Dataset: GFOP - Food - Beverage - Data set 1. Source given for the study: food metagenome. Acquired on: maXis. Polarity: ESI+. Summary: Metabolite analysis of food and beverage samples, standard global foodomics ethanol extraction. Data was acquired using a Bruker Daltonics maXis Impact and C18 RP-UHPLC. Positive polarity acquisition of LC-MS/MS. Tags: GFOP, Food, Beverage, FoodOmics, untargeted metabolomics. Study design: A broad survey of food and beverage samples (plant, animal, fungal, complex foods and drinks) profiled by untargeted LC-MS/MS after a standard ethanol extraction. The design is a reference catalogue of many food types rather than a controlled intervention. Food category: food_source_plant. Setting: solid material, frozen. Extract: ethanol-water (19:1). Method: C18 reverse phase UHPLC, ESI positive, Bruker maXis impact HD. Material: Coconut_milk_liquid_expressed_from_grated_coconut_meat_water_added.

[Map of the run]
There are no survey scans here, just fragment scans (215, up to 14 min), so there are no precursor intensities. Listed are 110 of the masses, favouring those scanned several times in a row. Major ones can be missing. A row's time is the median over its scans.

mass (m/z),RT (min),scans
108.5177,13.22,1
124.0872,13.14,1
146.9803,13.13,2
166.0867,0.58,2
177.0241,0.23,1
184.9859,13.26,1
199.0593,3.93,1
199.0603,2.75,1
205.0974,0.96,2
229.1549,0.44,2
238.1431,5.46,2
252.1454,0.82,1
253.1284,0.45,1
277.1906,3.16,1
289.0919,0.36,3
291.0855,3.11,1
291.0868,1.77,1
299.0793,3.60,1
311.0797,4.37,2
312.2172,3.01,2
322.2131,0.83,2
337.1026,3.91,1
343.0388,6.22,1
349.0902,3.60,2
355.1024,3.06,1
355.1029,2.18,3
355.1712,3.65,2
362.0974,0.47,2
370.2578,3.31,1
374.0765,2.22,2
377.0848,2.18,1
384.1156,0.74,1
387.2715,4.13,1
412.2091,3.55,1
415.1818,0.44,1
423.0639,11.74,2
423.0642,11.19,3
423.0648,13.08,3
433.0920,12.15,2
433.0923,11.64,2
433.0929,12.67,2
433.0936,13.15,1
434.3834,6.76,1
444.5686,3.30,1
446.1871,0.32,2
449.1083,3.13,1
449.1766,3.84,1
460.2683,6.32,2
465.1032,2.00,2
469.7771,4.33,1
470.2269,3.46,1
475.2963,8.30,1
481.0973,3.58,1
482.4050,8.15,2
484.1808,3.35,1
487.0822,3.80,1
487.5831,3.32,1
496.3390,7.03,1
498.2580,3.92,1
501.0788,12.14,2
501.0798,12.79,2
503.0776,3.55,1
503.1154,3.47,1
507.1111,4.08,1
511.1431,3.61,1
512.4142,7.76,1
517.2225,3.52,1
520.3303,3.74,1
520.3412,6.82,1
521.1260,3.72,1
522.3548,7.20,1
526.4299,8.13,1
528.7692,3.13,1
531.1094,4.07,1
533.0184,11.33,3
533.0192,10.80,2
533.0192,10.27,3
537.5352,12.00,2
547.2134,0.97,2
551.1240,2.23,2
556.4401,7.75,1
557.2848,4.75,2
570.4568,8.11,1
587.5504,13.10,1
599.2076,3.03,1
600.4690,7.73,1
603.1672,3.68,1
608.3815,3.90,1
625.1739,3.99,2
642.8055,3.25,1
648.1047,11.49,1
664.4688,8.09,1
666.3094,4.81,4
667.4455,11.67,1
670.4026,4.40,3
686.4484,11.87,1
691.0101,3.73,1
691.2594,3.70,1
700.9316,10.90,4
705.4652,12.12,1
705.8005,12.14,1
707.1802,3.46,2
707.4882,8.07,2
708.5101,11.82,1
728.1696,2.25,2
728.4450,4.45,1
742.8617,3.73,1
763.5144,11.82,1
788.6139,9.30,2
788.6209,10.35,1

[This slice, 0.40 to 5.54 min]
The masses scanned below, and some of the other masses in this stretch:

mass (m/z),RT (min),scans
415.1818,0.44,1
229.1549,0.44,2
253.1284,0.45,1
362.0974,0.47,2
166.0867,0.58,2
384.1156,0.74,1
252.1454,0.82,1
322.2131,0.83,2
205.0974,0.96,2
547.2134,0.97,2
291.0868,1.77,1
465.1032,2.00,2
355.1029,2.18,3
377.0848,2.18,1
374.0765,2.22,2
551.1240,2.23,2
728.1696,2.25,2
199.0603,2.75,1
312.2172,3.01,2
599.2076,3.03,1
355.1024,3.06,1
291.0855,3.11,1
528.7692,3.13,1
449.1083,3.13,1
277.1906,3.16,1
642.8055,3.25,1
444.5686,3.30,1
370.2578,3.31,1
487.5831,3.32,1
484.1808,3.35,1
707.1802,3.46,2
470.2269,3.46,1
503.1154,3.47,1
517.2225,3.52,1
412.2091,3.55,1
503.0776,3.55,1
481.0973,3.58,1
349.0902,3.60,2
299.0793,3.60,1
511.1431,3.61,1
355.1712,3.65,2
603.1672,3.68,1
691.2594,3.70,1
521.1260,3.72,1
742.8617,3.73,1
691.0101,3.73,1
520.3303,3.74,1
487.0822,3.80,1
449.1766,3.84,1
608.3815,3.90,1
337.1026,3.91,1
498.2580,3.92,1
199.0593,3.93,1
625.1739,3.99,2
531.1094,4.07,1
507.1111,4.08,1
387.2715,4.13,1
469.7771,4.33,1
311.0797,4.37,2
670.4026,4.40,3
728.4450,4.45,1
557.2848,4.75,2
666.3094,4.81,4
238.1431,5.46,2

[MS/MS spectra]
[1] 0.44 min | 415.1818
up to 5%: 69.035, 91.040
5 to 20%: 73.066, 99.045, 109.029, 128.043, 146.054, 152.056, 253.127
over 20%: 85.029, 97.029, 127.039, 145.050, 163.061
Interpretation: Likely formula C16H30O12 ([M+H]+, ion C16H31O12+). (p = 0.98).
Assigned peaks:
- 73.066 C4H9O+
- 85.029 C4H5O2+
- 91.040 C3H7O3+
- 97.029 C5H5O2+
- 99.045 C5H7O2+
- 109.029 C6H5O2+
- 127.039 C6H7O3+
- 145.050 C6H9O4+
- 163.061 C6H11O5+
- 253.127 C10H21O7+

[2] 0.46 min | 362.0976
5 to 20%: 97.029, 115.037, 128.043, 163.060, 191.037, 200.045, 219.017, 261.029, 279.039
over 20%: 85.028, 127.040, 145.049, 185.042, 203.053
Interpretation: Tentative formulas, best first: C16H16N3O7+, score 0.45. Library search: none.

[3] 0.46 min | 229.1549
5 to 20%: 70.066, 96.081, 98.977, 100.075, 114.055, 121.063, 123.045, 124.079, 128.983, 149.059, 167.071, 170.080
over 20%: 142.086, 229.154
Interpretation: Ion formula C11H21N2O3+; adduct and structure open. A better scan would help confirm this. (p = 0.97).
Assigned peaks:
- 70.066 C4H8N+
- 96.081 C6H10N+
- 100.075 C5H10NO+
- 114.055 C5H8NO2+
- 121.063 C8H9O+
- 123.045 C7H7O2+
- 142.086 C7H12NO2+ (loss of C4H9NO)
- 170.080 C8H12NO3+ (loss of C3H9N)
- 229.154 C11H21N2O3+ precursor

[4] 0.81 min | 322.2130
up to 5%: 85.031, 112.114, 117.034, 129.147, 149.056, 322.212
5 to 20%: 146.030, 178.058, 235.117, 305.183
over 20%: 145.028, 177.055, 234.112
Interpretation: Likely formula C17H27N3O3 ([M+H]+, ion C17H28N3O3+). (p = 0.98).
Assigned peaks:
- 145.028 C9H5O2+
- 177.055 C10H9O3+
- 234.112 C13H16NO3+ (loss of C4H12N2)
- 305.183 C17H25N2O3+ (loss of NH3)
- 322.212 C17H28N3O3+ precursor
Structure candidates for C17H27N3O3 [M+H]+, most likely first:
- COc1cc(C=CC(=O)NCCCCNCCCN)ccc1O, p=36%
- COc1cc(C=CC(=O)NCCCNCCCCN)ccc1O (in silico), p=13%
- something else, p=51%

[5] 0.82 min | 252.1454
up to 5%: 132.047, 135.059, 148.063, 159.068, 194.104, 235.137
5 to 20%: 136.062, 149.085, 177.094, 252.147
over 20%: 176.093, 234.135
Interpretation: Likely formula C11H17N5O2 ([M+H]+, ion C11H18N5O2+). (p = 0.75).
Assigned peaks:
- 136.062 C5H6N5+
- 176.093 C8H10N5+ (loss of C3H8O2)
- 194.104 C8H12N5O+ (loss of C3H6O)
- 234.135 C11H16N5O+ (loss of H2O)
- 252.147 C11H18N5O2+ precursor
Structure candidates for C11H17N5O2 [M+H]+, most likely first:
- 1-[[9-[(2R)-2-hydroxypropyl]purin-6-yl]amino]propan-2-ol, CC(O)CNc1ncnc2c1ncn2CC(C)O, p=44%
- something else, p=56%

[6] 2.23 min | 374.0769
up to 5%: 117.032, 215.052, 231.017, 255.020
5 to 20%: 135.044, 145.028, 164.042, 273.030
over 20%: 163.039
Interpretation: No formula scored well. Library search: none.

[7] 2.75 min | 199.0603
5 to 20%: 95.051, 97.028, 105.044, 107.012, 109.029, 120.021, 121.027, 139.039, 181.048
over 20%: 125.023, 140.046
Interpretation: [M+H]+ of C9H10O5. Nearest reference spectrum Syringic acid, COc1cc(C(=O)O)cc(OC)c1O; the fit is partial, so an isomer is as likely.
Assigned peaks:
- 95.051 C6H7O+
- 97.028 C5H5O2+
- 121.027 C7H5O2+ (loss of C2H6O3)
- 125.023 C6H5O3+ (loss of C3H6O2)
- 181.048 C9H9O4+ (loss of H2O)

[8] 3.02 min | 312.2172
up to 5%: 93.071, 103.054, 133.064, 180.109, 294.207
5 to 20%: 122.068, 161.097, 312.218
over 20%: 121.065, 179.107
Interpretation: Tentative composition C17H30NO4+. (p = 0.66).
Assigned peaks:
- 121.065 C8H9O+
- 161.097 C11H13O+
- 179.107 C11H15O2+
- 312.218 C17H30NO4+ precursor

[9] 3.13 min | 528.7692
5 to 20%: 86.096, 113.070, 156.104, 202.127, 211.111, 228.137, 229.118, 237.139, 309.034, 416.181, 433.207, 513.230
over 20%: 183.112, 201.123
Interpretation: Small ions: 156.104 C8H14NO2+, 86.096 C5H12N+. No formula scored well. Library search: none.

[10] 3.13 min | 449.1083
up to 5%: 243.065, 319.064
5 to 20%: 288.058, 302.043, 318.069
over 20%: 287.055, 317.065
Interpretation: Ion formula C21H21O11+; adduct and structure open. (p = 1.00).
Assigned peaks:
- 287.055 C15H11O6+
- 317.065 C16H13O7+

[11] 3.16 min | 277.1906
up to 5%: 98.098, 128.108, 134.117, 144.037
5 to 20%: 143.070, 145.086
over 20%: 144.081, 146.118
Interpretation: Likely formula C16H24N2O2 ([M+H]+, ion C16H25N2O2+). (p = 0.92).
Assigned peaks:
- 144.081 C10H10N+
- 146.118 C7H16NO2+

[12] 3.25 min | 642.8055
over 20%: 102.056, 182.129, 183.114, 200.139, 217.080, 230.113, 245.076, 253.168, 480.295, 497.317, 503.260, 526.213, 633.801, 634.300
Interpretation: Small ions: 102.056 C4H8NO2+. No formula scored well. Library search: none.

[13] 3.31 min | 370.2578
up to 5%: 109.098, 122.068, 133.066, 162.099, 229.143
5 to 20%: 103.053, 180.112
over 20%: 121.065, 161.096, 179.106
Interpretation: Tentative composition C20H36NO5+. (p = 0.62).
Assigned peaks:
- 103.053 C8H7+
- 121.065 C8H9O+
- 133.066 C9H9O+
- 161.096 C11H13O+
- 179.106 C11H15O2+

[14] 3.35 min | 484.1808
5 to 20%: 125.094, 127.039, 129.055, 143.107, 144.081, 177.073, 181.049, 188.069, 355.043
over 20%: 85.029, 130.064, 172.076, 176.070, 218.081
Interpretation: Likely formula C22H29NO11 ([M+H]+, ion C22H30NO11+). (p = 0.97).
Assigned peaks:
- 85.029 C4H5O2+
- 125.094 C8H13O+
- 127.039 C6H7O3+
- 129.055 C6H9O3+
- 130.064 C9H8N+
- 143.107 C8H15O2+
- 144.081 C10H10N+
- 172.076 C11H10NO+
- 176.070 C10H10NO2+
- 181.049 C9H9O4+
- 188.069 C11H10NO2+
- 218.081 C12H12NO3+
Structure candidates for C22H29NO11 [M+H]+, most likely first:
- CC1OC(OCC2OC(n3cc(CC(=O)O)c4ccccc43)C(O)C(O)C2O)C(O)C(O)C1O, p=27%
- CC1OC(OC2C(O)C(O)C(CO)OC2n2cc(CC(=O)O)c3ccccc32)C(O)C(O)C1O (in silico), p=8%
- something else, p=65%

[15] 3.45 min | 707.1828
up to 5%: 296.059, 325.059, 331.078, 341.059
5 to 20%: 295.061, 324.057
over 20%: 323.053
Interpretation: Tentative composition C32H35O18+. (p = 0.80).
Assigned peaks:
- 295.061 C17H11O5+
- 323.053 C18H11O6+

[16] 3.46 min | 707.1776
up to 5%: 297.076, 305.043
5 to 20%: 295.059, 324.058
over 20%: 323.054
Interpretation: Tentative composition C32H35O18+. (p = 0.80).
Assigned peaks:
- 295.059 C17H11O5+
- 323.054 C18H11O6+

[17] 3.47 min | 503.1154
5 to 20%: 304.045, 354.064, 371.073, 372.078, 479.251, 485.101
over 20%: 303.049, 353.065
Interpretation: Precursor loses C5H8O4 to 371.073. Tentative formulas, best first: C19H23N2O14+, score 0.22. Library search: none.

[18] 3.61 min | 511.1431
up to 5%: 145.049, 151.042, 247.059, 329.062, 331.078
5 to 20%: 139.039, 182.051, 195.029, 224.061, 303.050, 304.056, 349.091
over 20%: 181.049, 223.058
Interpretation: Likely formula C23H26O13 ([M+H]+, ion C23H27O13+). (p = 0.96).
Assigned peaks:
- 139.039 C7H7O3+
- 181.049 C9H9O4+
- 195.029 C9H7O5+
- 223.058 C11H11O5+
- 247.059 C13H11O5+
- 303.050 C15H11O7+
- 349.091 C17H17O8+
Structure candidates for C23H26O13 [M+H]+, most likely first:
- COc1cc(C(=O)C(=Cc2c(O)cc(O)cc2O)OC2OC(CO)C(O)C(O)C2O)cc(OC)c1O, p=10%
- something else, p=90%

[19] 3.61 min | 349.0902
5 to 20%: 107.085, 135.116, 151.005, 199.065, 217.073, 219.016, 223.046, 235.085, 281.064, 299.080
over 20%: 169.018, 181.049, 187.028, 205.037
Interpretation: Ion formula C17H17O8+; adduct and structure open. A better scan would help confirm this. Much of the strong signal is not assigned to this ion.

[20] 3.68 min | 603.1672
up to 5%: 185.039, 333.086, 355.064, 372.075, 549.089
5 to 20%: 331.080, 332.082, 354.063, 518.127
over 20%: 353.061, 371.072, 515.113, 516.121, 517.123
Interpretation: Tentative composition C27H32NaO14+. This ion alone may not settle the call. (p = 0.81).
Assigned peaks:
- 353.061 C17H14NaO7+
- 371.072 C17H16NaO8+

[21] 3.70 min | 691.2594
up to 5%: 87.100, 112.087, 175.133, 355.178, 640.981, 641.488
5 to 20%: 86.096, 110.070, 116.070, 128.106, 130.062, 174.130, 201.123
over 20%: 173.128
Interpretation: Small ions: 116.070 C5H10NO2+, 86.096 C5H12N+. No formula scored well. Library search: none.

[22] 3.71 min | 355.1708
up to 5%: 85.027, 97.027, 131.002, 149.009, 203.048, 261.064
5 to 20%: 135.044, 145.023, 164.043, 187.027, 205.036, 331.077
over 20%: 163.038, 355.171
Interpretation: Likely formula C16H28O7 ([M+Na]+, ion C16H28NaO7+). A better scan would help confirm this. (p = 0.84).
Assigned peaks:
- 135.044 C8H7O2+
- 149.009 C4H5O6+
- 205.036 C7H9O7+
- 355.171 C16H28NaO7+ precursor

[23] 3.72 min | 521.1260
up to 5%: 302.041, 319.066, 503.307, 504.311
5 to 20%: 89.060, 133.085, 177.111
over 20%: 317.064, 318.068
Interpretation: Likely formula C24H24O13 ([M+H]+, ion C24H25O13+). (p = 0.71).
Assigned peaks:
- 89.060 C4H9O2+
- 133.085 C6H13O3+
- 177.111 C8H17O4+
- 317.064 C16H13O7+

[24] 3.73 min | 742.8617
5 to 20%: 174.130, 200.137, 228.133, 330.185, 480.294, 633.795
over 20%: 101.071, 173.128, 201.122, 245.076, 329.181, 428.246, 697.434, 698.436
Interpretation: Small ions: 101.071 C4H9N2O+. No formula scored well. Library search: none.

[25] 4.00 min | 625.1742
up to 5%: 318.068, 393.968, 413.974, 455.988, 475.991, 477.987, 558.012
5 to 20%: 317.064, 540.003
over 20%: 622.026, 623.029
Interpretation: Ion formula C28H33O16+; adduct and structure open. Much of the strong signal is not assigned to this ion.

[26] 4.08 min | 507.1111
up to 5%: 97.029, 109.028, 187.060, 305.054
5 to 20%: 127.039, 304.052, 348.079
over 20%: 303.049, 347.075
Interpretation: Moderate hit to Quercetin-3-O-glucosyl-6''-acetate, CC(=O)OCC1OC(Oc2c(-c3ccc(O)c(O)c3)oc3cc(O)cc(O)c3c2=O)C(O)C(O)C1O; C23H22O13 as [M+H]+. The formula is firmer than the structure.
Assigned peaks:
- 97.029 C5H5O2+
- 109.028 C6H5O2+
- 127.039 C6H7O3+
- 187.060 C8H11O5+
- 303.049 C15H11O7+

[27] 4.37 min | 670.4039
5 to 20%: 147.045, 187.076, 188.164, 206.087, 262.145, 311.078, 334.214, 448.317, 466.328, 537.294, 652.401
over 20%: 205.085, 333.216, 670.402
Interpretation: Tentative composition C37H56N3O8+. (p = 0.59).
Assigned peaks:
- 147.045 C9H7O2+
- 187.076 C12H11O2+
- 188.164 C10H22NO2+
- 205.085 C12H13O3+
- 262.145 C15H20NO3+
- 311.078 C14H15O8+
- 333.216 C19H29N2O3+
- 652.401 C37H54N3O7+ (loss of H2O)
- 670.402 C37H56N3O8+ precursor

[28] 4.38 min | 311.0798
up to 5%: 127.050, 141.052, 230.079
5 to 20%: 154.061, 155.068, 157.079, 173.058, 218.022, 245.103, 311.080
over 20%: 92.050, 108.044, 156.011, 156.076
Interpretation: Likely Sulfadimethoxine, COc1cc(NS(=O)(=O)c2ccc(N)cc2)nc(OC)n1 (C12H14N4O4S, [M+H]+). (p = 0.79).
Assigned peaks:
- 92.050 C6H6N+ from *c1ccc(N)cc1
- 108.044 C6H6NO+
- 127.050 C5H7N2O2+
- 154.061 C6H8N3O2+ from *Nc1cc(OC)nc(OC)n1
- 156.011 C6H6NO2S+ from *S(=O)(=O)c1ccc(N)cc1
- 156.076 C6H10N3O2+ from *Nc1cc(OC)nc(OC)n1
- 218.022 C6H8N3O4S+ from *S(=O)(=O)Nc1cc(OC)nc(OC)n1
- 245.103 C12H13N4O2+ (loss of H2O2S)
- 311.080 C12H15N4O4S+ precursor
Structure candidates for C12H14N4O4S [M+H]+, most likely first:
- Sulfadimethoxine, COc1cc(NS(=O)(=O)c2ccc(N)cc2)nc(OC)n1, p=79%
- sulphamoprine, COc1cc(OC)nc(NS(=O)(=O)c2ccc(N)cc2)n1, p=9%
- Sulfadoxine, COc1ncnc(NS(=O)(=O)c2ccc(N)cc2)c1OC, p=5%
- something else, p=7%

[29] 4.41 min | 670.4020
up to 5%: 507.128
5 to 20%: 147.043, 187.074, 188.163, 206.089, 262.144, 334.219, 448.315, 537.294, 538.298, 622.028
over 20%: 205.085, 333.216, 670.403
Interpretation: Tentative composition C37H56N3O8+. (p = 0.59).
Assigned peaks:
- 147.043 C9H7O2+
- 188.163 C10H22NO2+
- 205.085 C12H13O3+
- 262.144 C15H20NO3+
- 333.216 C19H29N2O3+
- 448.315 C25H42N3O4+
- 670.403 C37H56N3O8+ precursor

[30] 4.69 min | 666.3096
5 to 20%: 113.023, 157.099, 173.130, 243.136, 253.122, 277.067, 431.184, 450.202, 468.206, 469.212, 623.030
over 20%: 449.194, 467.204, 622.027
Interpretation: Tentative composition C33H48NO13+. A better scan would help confirm this.

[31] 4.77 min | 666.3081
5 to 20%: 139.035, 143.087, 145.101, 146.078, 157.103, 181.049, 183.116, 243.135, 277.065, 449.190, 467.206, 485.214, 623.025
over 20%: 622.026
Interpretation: Tentative composition C33H48NO13+. Much of the strong signal is not assigned to this ion.

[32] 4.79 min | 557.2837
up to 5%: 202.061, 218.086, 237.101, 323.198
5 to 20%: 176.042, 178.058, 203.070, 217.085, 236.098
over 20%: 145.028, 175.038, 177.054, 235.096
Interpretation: Ion formula C30H41N2O8+; adduct and structure open. (p = 0.91). Class: Cinnamic acids and derivatives.
Assigned peaks:
- 145.028 C9H5O2+
- 175.038 C10H7O3+
- 177.054 C10H9O3+
- 203.070 C12H11O3+
- 217.085 C13H13O3+
- 235.096 C13H15O4+

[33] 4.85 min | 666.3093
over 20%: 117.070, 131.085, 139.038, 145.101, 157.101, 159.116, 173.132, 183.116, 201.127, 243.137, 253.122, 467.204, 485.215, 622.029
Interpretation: C33H47NO13, [M+H]+: Natamycin or an isomer (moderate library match). CC1CC=CC=CC=CC=CC(OC2OC(C)C(O)C(N)C2O)CC2OC(O)(CC(O)CC3OC3C=CC(=O)O1)CC(O)C2C(=O)O.
Assigned peaks:
- 117.070 C9H9+
- 131.085 C10H11+
- 139.038 C7H7O3+
- 145.101 C11H13+
- 157.101 C12H13+
- 159.116 C12H15+
- 173.132 C13H17+
- 183.116 C14H15+
- 201.127 C14H17O+
- 243.137 C16H19O2+
- 253.122 C17H17O2+
- 485.215 C27H33O8+

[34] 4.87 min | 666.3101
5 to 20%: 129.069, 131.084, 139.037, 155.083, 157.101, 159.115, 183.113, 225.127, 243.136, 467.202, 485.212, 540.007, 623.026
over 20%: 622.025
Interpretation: Tentative composition C33H48NO13+. A better scan would help confirm this. Much of the strong signal is not assigned to this ion.

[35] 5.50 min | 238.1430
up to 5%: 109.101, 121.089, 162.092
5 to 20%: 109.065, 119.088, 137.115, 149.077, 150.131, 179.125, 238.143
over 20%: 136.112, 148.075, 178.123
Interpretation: Likely formula C13H19NO3 ([M+H]+, ion C13H20NO3+). (p = 0.85).
Assigned peaks:
- 109.065 C7H9O+
- 136.112 C9H14N+
- 148.075 C9H10NO+ (loss of C4H10O2)
- 162.092 C10H12NO+ (loss of C3H8O2)
- 178.123 C11H16NO+ (loss of C2H4O2)
- 238.143 C13H20NO3+ precursor

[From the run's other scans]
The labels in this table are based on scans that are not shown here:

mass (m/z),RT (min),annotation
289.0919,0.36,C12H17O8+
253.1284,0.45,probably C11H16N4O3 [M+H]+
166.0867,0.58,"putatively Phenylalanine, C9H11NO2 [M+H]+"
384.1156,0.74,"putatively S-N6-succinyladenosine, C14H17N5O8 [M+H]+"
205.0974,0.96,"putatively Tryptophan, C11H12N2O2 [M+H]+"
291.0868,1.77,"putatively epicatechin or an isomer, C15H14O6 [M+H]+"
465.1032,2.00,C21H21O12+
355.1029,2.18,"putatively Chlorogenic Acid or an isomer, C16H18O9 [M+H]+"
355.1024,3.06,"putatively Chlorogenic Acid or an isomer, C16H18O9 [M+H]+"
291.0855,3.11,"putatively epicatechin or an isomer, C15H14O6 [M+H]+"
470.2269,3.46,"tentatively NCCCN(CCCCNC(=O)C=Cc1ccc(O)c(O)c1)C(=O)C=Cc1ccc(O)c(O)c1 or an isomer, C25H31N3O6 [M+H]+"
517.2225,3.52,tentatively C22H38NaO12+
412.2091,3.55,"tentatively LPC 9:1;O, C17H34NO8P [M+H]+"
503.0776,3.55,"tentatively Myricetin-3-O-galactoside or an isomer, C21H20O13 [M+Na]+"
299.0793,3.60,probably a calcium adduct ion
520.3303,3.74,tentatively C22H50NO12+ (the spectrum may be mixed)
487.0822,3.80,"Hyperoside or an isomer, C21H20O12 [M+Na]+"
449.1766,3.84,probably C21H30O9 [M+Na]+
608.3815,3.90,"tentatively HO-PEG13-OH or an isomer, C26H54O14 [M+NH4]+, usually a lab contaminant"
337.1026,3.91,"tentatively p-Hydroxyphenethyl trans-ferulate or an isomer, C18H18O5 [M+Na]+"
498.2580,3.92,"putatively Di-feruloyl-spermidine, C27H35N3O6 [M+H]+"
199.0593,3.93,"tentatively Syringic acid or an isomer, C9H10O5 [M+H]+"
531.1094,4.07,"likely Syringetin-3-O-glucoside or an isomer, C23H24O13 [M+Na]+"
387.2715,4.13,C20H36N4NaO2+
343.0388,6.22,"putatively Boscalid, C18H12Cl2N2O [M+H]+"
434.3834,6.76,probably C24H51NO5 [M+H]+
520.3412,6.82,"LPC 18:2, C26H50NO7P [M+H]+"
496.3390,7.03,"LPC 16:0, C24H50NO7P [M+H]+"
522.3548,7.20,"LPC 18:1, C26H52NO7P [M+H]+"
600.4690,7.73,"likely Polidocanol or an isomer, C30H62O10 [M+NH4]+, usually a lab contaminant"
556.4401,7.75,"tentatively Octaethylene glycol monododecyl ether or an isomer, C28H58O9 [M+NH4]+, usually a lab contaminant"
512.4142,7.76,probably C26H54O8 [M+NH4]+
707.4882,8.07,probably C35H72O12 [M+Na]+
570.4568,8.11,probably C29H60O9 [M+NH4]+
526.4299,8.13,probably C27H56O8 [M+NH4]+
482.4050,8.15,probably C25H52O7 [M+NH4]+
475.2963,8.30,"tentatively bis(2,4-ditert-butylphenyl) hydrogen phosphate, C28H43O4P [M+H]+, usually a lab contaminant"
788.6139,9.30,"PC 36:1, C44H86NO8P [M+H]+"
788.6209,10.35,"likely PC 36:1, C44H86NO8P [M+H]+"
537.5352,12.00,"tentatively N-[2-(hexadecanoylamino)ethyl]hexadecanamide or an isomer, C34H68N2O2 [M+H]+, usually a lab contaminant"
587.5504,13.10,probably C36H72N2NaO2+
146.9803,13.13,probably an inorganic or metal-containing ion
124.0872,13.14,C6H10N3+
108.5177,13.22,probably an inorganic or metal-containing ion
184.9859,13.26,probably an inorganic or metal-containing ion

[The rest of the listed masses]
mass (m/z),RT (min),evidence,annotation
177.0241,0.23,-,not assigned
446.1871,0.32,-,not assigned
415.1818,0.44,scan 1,probably C16H30O12 [M+H]+
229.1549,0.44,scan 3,probably C11H21N2O3+
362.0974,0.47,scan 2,not assigned
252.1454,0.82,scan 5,probably C11H17N5O2 [M+H]+
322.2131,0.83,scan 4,probably C17H27N3O3 [M+H]+
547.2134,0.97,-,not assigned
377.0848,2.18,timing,probably [M+Na]+ of the molecule that gives 355.1029 (putatively Chlorogenic Acid or an isomer)
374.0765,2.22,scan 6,not assigned
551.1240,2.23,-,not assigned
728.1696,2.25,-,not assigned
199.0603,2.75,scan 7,"tentatively Syringic acid or an isomer, C9H10O5 [M+H]+"
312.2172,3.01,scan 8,tentatively C17H30NO4+
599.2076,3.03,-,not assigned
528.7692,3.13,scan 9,not assigned
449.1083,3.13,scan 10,C21H21O11+
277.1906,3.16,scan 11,probably C16H24N2O2 [M+H]+
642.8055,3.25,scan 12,not assigned
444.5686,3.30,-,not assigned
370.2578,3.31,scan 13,tentatively C20H36NO5+
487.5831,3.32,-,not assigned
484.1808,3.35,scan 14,probably C22H29NO11 [M+H]+
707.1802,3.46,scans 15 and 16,tentatively C32H35O18+
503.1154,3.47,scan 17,not assigned
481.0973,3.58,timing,probably [M+H]+ of the molecule that gives 503.0776 (tentatively Myricetin-3-O-galactoside or an isomer)
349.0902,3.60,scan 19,probably C17H17O8+ (the spectrum may be mixed)
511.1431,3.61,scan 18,probably C23H26O13 [M+H]+
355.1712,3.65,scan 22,probably C16H28O7 [M+Na]+
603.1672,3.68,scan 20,tentatively C27H32NaO14+
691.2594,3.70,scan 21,not assigned
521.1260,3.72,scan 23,probably C24H24O13 [M+H]+
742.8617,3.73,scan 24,not assigned
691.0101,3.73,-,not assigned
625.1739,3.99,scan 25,probably C28H33O16+ (the spectrum may be mixed)
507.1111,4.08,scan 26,"tentatively Quercetin-3-O-glucosyl-6''-acetate or an isomer, C23H22O13 [M+H]+"
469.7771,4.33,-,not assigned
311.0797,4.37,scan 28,"likely Sulfadimethoxine, C12H14N4O4S [M+H]+, often an added standard"
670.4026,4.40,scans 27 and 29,tentatively C37H56N3O8+
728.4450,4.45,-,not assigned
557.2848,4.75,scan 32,C30H41N2O8+
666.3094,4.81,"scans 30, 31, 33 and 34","tentatively Natamycin or an isomer, C33H47NO13 [M+H]+"
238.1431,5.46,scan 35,probably C13H19NO3 [M+H]+
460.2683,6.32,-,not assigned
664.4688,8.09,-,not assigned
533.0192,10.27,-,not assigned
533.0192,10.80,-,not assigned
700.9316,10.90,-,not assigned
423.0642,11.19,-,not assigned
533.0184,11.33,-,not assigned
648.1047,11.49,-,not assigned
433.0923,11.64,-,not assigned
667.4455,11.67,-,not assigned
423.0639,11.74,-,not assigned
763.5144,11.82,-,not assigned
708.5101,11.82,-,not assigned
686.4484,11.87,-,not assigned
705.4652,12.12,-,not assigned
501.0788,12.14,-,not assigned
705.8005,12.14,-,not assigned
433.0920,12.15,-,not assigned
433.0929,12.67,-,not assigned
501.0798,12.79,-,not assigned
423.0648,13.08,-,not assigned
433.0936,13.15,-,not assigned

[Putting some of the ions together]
- At 2.18 min, 2 masses probably come from one molecule, putatively Chlorogenic Acid or an isomer (C16H18O9): 355.1029 [M+H]+ and 377.0848 [M+Na]+.
- At 3.55 min, 2 masses probably come from one molecule, tentatively Myricetin-3-O-galactoside or an isomer (C21H20O13): 503.0776 [M+Na]+ and 481.0973 [M+H]+.